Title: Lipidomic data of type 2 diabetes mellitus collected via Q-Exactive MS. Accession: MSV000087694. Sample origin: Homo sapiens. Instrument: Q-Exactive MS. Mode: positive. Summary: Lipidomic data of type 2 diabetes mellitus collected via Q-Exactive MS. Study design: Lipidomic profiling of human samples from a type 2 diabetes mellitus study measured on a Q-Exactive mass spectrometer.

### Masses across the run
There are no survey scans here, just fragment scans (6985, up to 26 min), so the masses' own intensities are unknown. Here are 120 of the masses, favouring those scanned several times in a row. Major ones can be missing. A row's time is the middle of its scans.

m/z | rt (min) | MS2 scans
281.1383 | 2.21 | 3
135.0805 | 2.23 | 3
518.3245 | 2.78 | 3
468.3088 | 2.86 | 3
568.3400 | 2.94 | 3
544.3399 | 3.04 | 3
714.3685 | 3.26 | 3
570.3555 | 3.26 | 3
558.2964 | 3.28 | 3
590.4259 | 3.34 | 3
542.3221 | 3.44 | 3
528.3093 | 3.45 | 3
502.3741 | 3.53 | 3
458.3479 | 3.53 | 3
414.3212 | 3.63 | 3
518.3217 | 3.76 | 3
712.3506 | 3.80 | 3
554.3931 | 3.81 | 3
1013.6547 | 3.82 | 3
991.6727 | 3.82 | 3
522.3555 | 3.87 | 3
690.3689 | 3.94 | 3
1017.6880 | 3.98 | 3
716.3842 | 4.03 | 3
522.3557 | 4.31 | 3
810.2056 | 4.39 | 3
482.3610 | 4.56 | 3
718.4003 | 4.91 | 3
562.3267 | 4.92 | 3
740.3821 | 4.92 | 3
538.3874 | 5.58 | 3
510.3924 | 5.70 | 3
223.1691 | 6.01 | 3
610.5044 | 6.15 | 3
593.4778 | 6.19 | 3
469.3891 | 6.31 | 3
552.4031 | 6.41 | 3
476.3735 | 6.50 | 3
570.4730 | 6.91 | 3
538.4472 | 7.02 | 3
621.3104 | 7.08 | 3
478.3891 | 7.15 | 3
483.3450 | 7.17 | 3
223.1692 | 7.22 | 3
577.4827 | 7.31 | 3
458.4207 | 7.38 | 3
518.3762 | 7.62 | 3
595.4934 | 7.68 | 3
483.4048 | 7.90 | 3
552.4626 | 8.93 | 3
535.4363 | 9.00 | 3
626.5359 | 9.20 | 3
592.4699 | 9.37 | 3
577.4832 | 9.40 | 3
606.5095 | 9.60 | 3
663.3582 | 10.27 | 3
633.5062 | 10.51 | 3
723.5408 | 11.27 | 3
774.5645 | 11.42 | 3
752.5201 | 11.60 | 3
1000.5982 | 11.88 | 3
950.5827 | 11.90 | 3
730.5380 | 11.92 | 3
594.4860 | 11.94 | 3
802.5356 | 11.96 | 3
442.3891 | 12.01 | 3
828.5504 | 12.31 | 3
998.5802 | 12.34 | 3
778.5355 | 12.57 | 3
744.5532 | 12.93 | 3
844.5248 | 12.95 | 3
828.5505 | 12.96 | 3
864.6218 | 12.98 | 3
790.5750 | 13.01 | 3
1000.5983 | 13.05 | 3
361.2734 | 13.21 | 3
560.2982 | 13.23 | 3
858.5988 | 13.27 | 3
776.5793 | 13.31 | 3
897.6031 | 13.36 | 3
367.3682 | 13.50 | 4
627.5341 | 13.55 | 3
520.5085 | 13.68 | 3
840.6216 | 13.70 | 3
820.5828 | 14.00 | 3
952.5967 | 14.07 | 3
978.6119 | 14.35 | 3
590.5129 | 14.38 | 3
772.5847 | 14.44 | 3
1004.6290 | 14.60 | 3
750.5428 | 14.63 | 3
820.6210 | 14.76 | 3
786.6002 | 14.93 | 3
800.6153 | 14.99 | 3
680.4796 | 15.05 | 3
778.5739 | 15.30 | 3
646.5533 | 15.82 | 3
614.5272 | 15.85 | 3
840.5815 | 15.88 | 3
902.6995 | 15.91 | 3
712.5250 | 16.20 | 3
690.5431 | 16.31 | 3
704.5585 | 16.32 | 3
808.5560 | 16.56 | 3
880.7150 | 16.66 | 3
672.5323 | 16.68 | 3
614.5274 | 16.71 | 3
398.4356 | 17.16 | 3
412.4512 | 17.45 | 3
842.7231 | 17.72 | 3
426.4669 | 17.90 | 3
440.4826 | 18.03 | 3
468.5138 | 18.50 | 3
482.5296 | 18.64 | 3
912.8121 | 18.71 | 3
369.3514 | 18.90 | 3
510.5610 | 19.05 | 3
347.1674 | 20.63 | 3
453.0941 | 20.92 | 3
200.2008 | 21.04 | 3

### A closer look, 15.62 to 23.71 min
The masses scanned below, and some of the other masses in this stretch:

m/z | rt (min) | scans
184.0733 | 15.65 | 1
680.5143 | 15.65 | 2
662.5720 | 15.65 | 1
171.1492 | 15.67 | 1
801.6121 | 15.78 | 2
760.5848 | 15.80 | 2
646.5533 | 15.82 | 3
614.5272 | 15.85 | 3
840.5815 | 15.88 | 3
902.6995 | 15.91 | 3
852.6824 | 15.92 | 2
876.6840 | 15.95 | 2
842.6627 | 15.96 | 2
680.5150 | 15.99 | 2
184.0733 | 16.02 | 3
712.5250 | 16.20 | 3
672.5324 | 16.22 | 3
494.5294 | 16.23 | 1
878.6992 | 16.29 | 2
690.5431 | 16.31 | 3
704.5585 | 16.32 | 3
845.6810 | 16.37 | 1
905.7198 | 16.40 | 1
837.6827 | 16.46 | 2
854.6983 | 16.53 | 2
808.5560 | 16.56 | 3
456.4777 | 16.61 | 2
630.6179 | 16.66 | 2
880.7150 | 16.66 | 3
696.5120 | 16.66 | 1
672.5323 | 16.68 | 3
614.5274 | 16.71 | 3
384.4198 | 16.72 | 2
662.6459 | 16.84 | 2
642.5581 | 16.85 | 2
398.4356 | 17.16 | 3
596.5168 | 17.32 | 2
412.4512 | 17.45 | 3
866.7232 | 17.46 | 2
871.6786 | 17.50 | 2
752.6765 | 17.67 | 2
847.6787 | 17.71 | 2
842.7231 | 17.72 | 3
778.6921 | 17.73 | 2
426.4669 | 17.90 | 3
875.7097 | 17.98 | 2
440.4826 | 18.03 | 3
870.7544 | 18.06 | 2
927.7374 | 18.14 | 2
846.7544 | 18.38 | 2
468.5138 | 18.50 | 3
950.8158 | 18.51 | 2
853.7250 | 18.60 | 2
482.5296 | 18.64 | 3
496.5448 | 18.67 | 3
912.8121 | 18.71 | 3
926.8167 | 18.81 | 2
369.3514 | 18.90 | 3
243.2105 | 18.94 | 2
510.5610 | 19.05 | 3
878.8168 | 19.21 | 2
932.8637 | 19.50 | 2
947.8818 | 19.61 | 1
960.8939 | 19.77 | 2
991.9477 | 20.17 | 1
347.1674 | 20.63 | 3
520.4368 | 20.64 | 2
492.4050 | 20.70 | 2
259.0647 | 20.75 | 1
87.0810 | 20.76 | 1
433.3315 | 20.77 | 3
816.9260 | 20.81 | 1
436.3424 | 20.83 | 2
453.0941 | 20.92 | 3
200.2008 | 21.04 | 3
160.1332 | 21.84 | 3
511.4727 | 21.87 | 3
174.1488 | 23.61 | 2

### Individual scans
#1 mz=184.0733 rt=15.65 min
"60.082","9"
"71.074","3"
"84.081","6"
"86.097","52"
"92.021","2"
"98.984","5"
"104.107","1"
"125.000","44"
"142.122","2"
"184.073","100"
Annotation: The ion is C5H15NO4P+. Estimated probability 1.00.
Peak formulas, by exact mass: 184.073 precursor | 125.000 C2H6O4P+ | 98.984 H4O4P+ | 86.097 C5H12N+ | 84.081 C5H10N+ | 60.082 C3H10N+

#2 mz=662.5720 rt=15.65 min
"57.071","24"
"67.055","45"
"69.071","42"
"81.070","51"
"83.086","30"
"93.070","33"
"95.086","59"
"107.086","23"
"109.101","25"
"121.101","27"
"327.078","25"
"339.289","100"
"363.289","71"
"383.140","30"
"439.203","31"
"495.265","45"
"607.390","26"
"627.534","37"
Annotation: The fragments point to diacylglycerol: DG 18:1_20:3, C41H72O5, [M+NH4]+.
Peak formulas, by exact mass: 121.101 C9H13+ | 109.101 C8H13+ | 107.086 C8H11+ | 95.086 C7H11+ | 93.070 C7H9+ | 83.086 C6H11+ | 81.070 C6H9+ | 69.071 C5H9+ | 67.055 C5H7+ | 57.071 C4H9+

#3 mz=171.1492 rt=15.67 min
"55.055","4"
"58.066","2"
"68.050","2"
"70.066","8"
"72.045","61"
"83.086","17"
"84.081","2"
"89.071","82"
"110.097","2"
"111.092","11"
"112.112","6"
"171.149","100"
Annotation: C9H19N2O+; most likely C9H18N2O as [M+H]+. No structure assigned. Estimated probability 0.92.
Peak formulas, by exact mass: 171.149 precursor | 112.112 C7H14N+ | 111.092 C6H11N2+ | 89.071 C3H9N2O+ | 83.086 C6H11+ | 72.045 C3H6NO+ | 70.066 C4H8N+ | 55.055 C4H7+
Ranked candidates for C9H18N2O [M+H]+: 28% 3-Cyclohexyl-1,1-dimethylurea, CN(C)C(=O)NC1CCCCC1 | 72% something else

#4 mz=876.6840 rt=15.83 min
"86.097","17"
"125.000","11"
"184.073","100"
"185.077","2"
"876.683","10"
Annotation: Level 3: PC O-44:6 | C52H94NO7P | [M+H]+.
Peak formulas, by exact mass: 876.683 precursor | 184.073 C5H15NO4P+ | 125.000 C2H6O4P+ | 86.097 C5H12N+

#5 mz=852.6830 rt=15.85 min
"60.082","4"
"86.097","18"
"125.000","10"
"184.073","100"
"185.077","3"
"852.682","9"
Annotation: Level 3: PC O-42:4 | C50H94NO7P | [M+H]+. Sum composition; the individual chains are not resolved.
Peak formulas, by exact mass: 852.682 precursor | 184.073 C5H15NO4P+ | 125.000 C2H6O4P+ | 86.097 C5H12N+

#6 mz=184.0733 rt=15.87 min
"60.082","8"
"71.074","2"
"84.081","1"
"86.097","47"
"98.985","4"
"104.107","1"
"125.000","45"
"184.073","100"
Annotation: The ion is C5H15NO4P+. Estimated probability 1.00.
Peak formulas, by exact mass: 184.073 precursor | 125.000 C2H6O4P+ | 98.985 H4O4P+ | 86.097 C5H12N+ | 60.082 C3H10N+

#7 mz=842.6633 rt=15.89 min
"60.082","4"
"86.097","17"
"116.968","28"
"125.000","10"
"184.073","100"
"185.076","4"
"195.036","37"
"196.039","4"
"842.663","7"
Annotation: Fragments are those of a phosphatidylcholine. Mass fits PC 40:2, C48H92NO8P, as [M+H]+.
Peak formulas, by exact mass: 842.663 precursor | 184.073 C5H15NO4P+ | 125.000 C2H6O4P+ | 86.097 C5H12N+

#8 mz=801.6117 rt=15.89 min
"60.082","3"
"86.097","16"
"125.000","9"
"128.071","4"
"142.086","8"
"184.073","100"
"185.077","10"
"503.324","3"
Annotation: The ion is C44H86N2O8P+. Another ion of the same compound would help confirm this. Estimated probability 0.92.
Peak formulas, by exact mass: 184.073 C5H15NO4P+ | 142.086 C7H12NO2+ | 125.000 C2H6O4P+ | 86.097 C5H12N+

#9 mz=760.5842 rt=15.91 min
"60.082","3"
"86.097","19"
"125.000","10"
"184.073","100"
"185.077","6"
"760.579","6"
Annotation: Fragments are those of a phosphatidylcholine. Mass fits PC 34:1, C42H82NO8P, as [M+H]+. Sum composition; the individual chains are not resolved.
Peak formulas, by exact mass: 760.579 precursor | 184.073 C5H15NO4P+ | 125.000 C2H6O4P+ | 86.097 C5H12N+

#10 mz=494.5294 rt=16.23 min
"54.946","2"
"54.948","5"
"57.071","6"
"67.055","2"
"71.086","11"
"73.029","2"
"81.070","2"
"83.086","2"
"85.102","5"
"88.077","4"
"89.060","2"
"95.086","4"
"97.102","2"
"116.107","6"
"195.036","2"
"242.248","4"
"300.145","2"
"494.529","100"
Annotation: Small ions: 116.107 C6H14NO+, 97.102 C7H13+, 95.086 C7H11+, 89.060 C4H9O2+, 85.102 C6H13+, 83.086 C6H11+, 81.070 C6H9+, 71.086 C5H11+. No formula scored well. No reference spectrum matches.

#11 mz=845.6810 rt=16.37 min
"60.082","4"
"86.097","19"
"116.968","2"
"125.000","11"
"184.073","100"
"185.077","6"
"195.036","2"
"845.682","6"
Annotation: Likely the lipid PC 40:1 (C48H94NO8P, [M+H]+). The selected precursor is its M+1 isotope peak. Estimated probability 0.77.

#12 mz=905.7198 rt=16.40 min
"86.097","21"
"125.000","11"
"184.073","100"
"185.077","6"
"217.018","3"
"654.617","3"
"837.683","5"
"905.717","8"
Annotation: Likely the lipid PC O-46:6 (C54H98NO7P, [M+H]+). The selected precursor is its M+1 isotope peak. Estimated probability 0.77.

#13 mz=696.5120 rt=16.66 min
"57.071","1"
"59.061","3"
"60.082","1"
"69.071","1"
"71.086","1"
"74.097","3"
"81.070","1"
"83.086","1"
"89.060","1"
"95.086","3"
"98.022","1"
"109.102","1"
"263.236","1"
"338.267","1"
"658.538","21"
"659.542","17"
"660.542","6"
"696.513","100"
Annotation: Small ions: 95.086 C7H11+, 81.070 C6H9+, 74.097 C4H12N+, 71.086 C5H11+, 69.071 C5H9+, 57.071 C4H9+. No formula scored well. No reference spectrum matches.

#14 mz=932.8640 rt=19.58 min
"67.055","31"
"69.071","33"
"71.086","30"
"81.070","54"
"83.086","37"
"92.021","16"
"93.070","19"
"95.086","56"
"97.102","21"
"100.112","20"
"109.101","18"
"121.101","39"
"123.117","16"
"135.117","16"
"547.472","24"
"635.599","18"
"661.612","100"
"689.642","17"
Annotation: The ion is C59H114NO6+. Estimated probability 0.99.
Peak formulas, by exact mass: 635.599 C41H79O4+ | 135.117 C10H15+ | 123.117 C9H15+ | 121.101 C9H13+ | 109.101 C8H13+ | 97.102 C7H13+ | 95.086 C7H11+ | 93.070 C7H9+ | 83.086 C6H11+ | 81.070 C6H9+ | 71.086 C5H11+ | 69.071 C5H9+ | 67.055 C5H7+

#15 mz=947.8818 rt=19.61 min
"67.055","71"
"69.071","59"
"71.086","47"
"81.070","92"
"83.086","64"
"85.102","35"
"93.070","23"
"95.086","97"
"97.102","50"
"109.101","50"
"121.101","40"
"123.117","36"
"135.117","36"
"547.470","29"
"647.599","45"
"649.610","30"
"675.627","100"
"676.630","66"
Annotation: The ion is C60H116NO6+. The selected precursor is its M+1 isotope peak. Estimated probability 0.91.

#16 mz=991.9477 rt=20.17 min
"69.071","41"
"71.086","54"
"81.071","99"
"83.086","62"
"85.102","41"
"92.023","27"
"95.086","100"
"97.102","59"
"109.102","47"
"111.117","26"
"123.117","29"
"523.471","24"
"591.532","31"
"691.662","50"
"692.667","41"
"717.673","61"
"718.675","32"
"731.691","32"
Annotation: The ion is C63H124NO6+. Estimated probability 0.96. Class: Glycerolipids. The selected precursor is its M+1 isotope peak.

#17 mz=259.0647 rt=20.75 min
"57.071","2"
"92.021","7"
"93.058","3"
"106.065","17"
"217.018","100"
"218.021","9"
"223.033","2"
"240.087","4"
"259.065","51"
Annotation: Precursor loses C3H6 to 217.018. Candidate ion formulas, none certain: C12H11N4OS+, score 0.90. Top candidate: [M+H]+ of C12H10N4OS. Under C12H11N4OS+: fragments: 217.018 C9H5N4OS+, 106.065 C7H8N+. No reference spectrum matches.

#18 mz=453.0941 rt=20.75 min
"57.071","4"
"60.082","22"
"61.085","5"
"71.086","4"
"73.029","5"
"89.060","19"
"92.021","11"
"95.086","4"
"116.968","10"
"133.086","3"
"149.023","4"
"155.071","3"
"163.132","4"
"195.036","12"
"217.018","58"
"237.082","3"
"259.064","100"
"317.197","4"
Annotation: Small ions: 89.060 C4H9O2+, 73.029 C3H5O2+. No formula scored well. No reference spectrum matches.

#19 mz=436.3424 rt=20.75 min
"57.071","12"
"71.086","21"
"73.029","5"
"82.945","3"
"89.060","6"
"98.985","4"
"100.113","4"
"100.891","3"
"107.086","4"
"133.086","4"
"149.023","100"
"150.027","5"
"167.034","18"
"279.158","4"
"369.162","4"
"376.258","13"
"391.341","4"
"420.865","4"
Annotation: C26H46NO4+; most likely C26H42O4 as [M+NH4]+. No structure assigned. Estimated probability 0.88. Class: Benzene and substituted derivatives.
Peak formulas, by exact mass: 167.034 C8H7O4+ | 149.023 C8H5O3+ | 73.029 C3H5O2+ | 71.086 C5H11+ | 57.071 C4H9+
Ranked candidates for C26H42O4 [M+NH4]+: 11% Dinonyl phthalate, CCCCCCCCCOC(=O)c1ccccc1C(=O)OCCCCCCCCC | 5% Octyl decyl phthalate, CCCCCCCCCCOC(=O)c1ccccc1C(=O)OCCCCCCCC | 4% 1-O-heptyl 2-O-undecyl benzene-1,2-dicarboxylate, CCCCCCCCCCCOC(=O)c1ccccc1C(=O)OCCCCCCC | 3% bis(2-ethylheptyl) benzene-1,2-dicarboxylate, CCCCCC(CC)COC(=O)c1ccccc1C(=O)OCC(CC)CCCCC | 77% something else

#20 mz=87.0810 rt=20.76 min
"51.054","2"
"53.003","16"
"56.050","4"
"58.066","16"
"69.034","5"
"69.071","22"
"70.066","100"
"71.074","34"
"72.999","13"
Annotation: Precursor loses H2O to 69.071. Small ions: 69.071 C5H9+. No formula scored well. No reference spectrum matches.

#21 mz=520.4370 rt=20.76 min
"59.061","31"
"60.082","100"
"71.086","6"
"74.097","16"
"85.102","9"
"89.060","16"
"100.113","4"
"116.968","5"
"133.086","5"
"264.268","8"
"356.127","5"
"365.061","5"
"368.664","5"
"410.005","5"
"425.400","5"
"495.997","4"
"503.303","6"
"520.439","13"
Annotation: Small ions: 133.086 C6H13O3+, 89.060 C4H9O2+, 85.102 C6H13+, 74.097 C4H12N+, 71.086 C5H11+. No formula scored well. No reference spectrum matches.

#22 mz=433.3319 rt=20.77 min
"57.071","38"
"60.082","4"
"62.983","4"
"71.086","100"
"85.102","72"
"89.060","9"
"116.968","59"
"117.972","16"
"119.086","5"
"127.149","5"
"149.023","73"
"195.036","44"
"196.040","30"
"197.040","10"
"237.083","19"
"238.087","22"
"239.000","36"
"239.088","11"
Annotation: C27H45O4+; most likely C27H44O4 as [M+H]+. No structure assigned. Estimated probability 0.93.
Peak formulas, by exact mass: 149.023 C8H5O3+ | 127.149 C9H19+ | 119.086 C9H11+ | 85.102 C6H13+ | 71.086 C5H11+ | 57.071 C4H9+
Ranked candidates for C27H44O4 [M+H]+: 11% 2-O-decyl 1-O-nonyl benzene-1,2-dicarboxylate, CCCCCCCCCCOC(=O)c1ccccc1C(=O)OCCCCCCCCC | 5% CC(C)CCCCCCCOC(=O)c1ccccc1C(=O)OCCCCCCC(C)C | 4% 1-O-decyl 2-O-(7-methyloctyl) benzene-1,2-dicarboxylate, CCCCCCCCCCOC(=O)c1ccccc1C(=O)OCCCCCCC(C)C | 80% something else

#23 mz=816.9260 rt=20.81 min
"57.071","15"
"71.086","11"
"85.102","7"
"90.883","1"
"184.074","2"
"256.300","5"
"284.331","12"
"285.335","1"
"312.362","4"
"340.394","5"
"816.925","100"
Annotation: Tentative composition C57H118N+. Estimated probability 0.57.
Peak formulas, by exact mass: 816.925 precursor | 85.102 C6H13+ | 71.086 C5H11+ | 57.071 C4H9+

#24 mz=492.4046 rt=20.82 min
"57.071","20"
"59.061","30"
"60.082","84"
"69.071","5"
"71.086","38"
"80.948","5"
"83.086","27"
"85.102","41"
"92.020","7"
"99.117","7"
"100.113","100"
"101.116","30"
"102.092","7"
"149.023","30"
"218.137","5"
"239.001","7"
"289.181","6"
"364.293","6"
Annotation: Tentative composition C30H54NO4+. This spectrum alone may not be enough to confirm it. Estimated probability 0.68.
Peak formulas, by exact mass: 149.023 C8H5O3+ | 99.117 C7H15+ | 85.102 C6H13+ | 83.086 C6H11+ | 71.086 C5H11+ | 69.071 C5H9+ | 57.071 C4H9+

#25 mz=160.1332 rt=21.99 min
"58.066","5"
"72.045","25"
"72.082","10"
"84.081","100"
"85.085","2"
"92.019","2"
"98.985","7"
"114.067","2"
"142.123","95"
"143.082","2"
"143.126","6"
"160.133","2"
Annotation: The ion is C8H18NO2+. Estimated probability 1.00.
Peak formulas, by exact mass: 160.133 precursor | 142.123 C8H16NO+ | 84.081 C5H10N+ | 72.082 C4H10N+ | 72.045 C3H6NO+ | 58.066 C3H8N+

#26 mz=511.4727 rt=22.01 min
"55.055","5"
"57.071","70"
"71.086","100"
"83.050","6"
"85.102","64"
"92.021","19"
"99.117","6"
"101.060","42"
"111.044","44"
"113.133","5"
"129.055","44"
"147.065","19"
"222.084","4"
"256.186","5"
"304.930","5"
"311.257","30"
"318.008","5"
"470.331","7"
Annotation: The ion is C32H63O4+. Estimated probability 0.99.
Peak formulas, by exact mass: 147.065 C6H11O4+ | 129.055 C6H9O3+ | 113.133 C8H17+ | 111.044 C6H7O2+ | 101.060 C5H9O2+ | 99.117 C7H15+ | 85.102 C6H13+ | 83.050 C5H7O+ | 71.086 C5H11+ | 57.071 C4H9+ | 55.055 C4H7+

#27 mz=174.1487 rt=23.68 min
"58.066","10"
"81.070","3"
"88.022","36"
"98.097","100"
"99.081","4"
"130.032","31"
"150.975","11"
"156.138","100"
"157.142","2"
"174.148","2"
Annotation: The ion is C9H20NO2+. Estimated probability 1.00.
Peak formulas, by exact mass: 174.148 precursor | 156.138 C9H18NO+ | 98.097 C6H12N+ | 58.066 C3H8N+

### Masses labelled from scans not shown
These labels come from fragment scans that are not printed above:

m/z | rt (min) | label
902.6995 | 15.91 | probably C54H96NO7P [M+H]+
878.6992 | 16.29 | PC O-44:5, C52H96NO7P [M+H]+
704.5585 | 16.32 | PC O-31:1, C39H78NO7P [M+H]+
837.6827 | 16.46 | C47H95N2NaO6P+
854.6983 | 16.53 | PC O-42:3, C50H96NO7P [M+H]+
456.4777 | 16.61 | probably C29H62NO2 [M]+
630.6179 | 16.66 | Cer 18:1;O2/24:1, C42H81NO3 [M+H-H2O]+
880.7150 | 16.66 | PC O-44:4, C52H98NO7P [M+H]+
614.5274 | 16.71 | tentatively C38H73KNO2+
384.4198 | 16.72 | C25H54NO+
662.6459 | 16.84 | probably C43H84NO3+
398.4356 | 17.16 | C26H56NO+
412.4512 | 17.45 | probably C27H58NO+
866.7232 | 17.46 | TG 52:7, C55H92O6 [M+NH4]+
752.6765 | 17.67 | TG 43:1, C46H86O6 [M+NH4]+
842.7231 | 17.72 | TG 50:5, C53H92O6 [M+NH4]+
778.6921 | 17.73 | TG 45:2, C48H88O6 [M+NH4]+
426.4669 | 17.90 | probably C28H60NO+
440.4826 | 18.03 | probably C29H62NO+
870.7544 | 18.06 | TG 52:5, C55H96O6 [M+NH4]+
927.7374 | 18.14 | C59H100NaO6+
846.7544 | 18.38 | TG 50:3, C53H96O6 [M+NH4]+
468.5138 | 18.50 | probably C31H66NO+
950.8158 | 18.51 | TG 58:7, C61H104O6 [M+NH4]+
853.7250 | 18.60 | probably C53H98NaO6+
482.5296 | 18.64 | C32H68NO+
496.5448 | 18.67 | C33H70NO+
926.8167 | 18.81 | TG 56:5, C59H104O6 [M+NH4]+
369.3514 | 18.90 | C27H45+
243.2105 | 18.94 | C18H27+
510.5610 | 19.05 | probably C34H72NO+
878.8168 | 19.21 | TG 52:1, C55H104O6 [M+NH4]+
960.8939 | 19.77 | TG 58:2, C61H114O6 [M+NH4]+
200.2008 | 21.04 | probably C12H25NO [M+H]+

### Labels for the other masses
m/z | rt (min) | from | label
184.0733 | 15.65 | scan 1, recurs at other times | C5H15NO4P+ (perhaps background, or a peak's tail)
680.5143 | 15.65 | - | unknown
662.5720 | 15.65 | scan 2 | DG 18:1_20:3, C41H72O5 [M+NH4]+
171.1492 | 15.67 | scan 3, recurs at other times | probably C9H18N2O [M+H]+ (perhaps background, or a peak's tail)
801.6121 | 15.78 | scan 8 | probably C44H86N2O8P+
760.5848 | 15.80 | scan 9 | PC 34:1, C42H82NO8P [M+H]+
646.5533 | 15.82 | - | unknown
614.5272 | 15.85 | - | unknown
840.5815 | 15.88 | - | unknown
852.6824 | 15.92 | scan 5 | PC O-42:4, C50H94NO7P [M+H]+
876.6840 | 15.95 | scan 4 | PC O-44:6, C52H94NO7P [M+H]+
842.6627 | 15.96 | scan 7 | PC 40:2, C48H92NO8P [M+H]+
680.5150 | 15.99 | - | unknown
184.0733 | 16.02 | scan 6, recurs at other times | C5H15NO4P+ (perhaps background, or a peak's tail)
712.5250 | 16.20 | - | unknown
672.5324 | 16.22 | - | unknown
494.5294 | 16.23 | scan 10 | unknown
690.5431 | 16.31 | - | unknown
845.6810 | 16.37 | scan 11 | perhaps an isotope peak of C48H95NO8P+
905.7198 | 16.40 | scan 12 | perhaps an isotope peak of C54H99NO7P+
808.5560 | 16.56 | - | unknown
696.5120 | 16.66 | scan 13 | unknown
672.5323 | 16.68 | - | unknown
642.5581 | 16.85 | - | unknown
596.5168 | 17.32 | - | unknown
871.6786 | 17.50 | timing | probably [M+Na]+ of the molecule that gives 866.7232 (TG 52:7)
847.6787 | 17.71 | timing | probably [M+Na]+ of the molecule that gives 842.7231 (TG 50:5)
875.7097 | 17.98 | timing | probably [M+Na]+ of the molecule that gives 870.7544 (TG 52:5)
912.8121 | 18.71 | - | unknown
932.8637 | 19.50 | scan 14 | C59H114NO6+
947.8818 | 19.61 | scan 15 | perhaps an isotope peak of C60H116NO6+
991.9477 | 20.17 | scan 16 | perhaps an isotope peak of C63H124NO6+
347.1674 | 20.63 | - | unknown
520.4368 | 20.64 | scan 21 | unknown
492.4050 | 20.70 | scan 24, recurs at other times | tentatively C30H54NO4+ (perhaps background, or a peak's tail)
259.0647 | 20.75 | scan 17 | unknown
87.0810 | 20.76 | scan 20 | unknown
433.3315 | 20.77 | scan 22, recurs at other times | probably C27H44O4 [M+H]+ (perhaps background, or a peak's tail)
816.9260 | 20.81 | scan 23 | tentatively C57H118N+
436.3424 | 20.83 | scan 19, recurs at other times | probably C26H42O4 [M+NH4]+ (perhaps background, or a peak's tail)
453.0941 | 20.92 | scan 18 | unknown
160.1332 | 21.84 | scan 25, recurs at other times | C8H18NO2+ (perhaps background, or a peak's tail)
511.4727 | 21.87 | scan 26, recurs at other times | C32H63O4+ (perhaps background, or a peak's tail)
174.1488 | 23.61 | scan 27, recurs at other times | C9H20NO2+ (perhaps background, or a peak's tail)

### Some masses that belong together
- At 17.46 min, 2 masses probably come from one molecule, TG 52:7 (C55H92O6): 866.7232 [M+NH4]+ and 871.6786 [M+Na]+.
- At 17.72 min, 2 masses probably come from one molecule, TG 50:5 (C53H92O6): 842.7231 [M+NH4]+ and 847.6787 [M+Na]+.
- At 18.06 min, 2 masses probably come from one molecule, TG 52:5 (C55H96O6): 870.7544 [M+NH4]+ and 875.7097 [M+Na]+.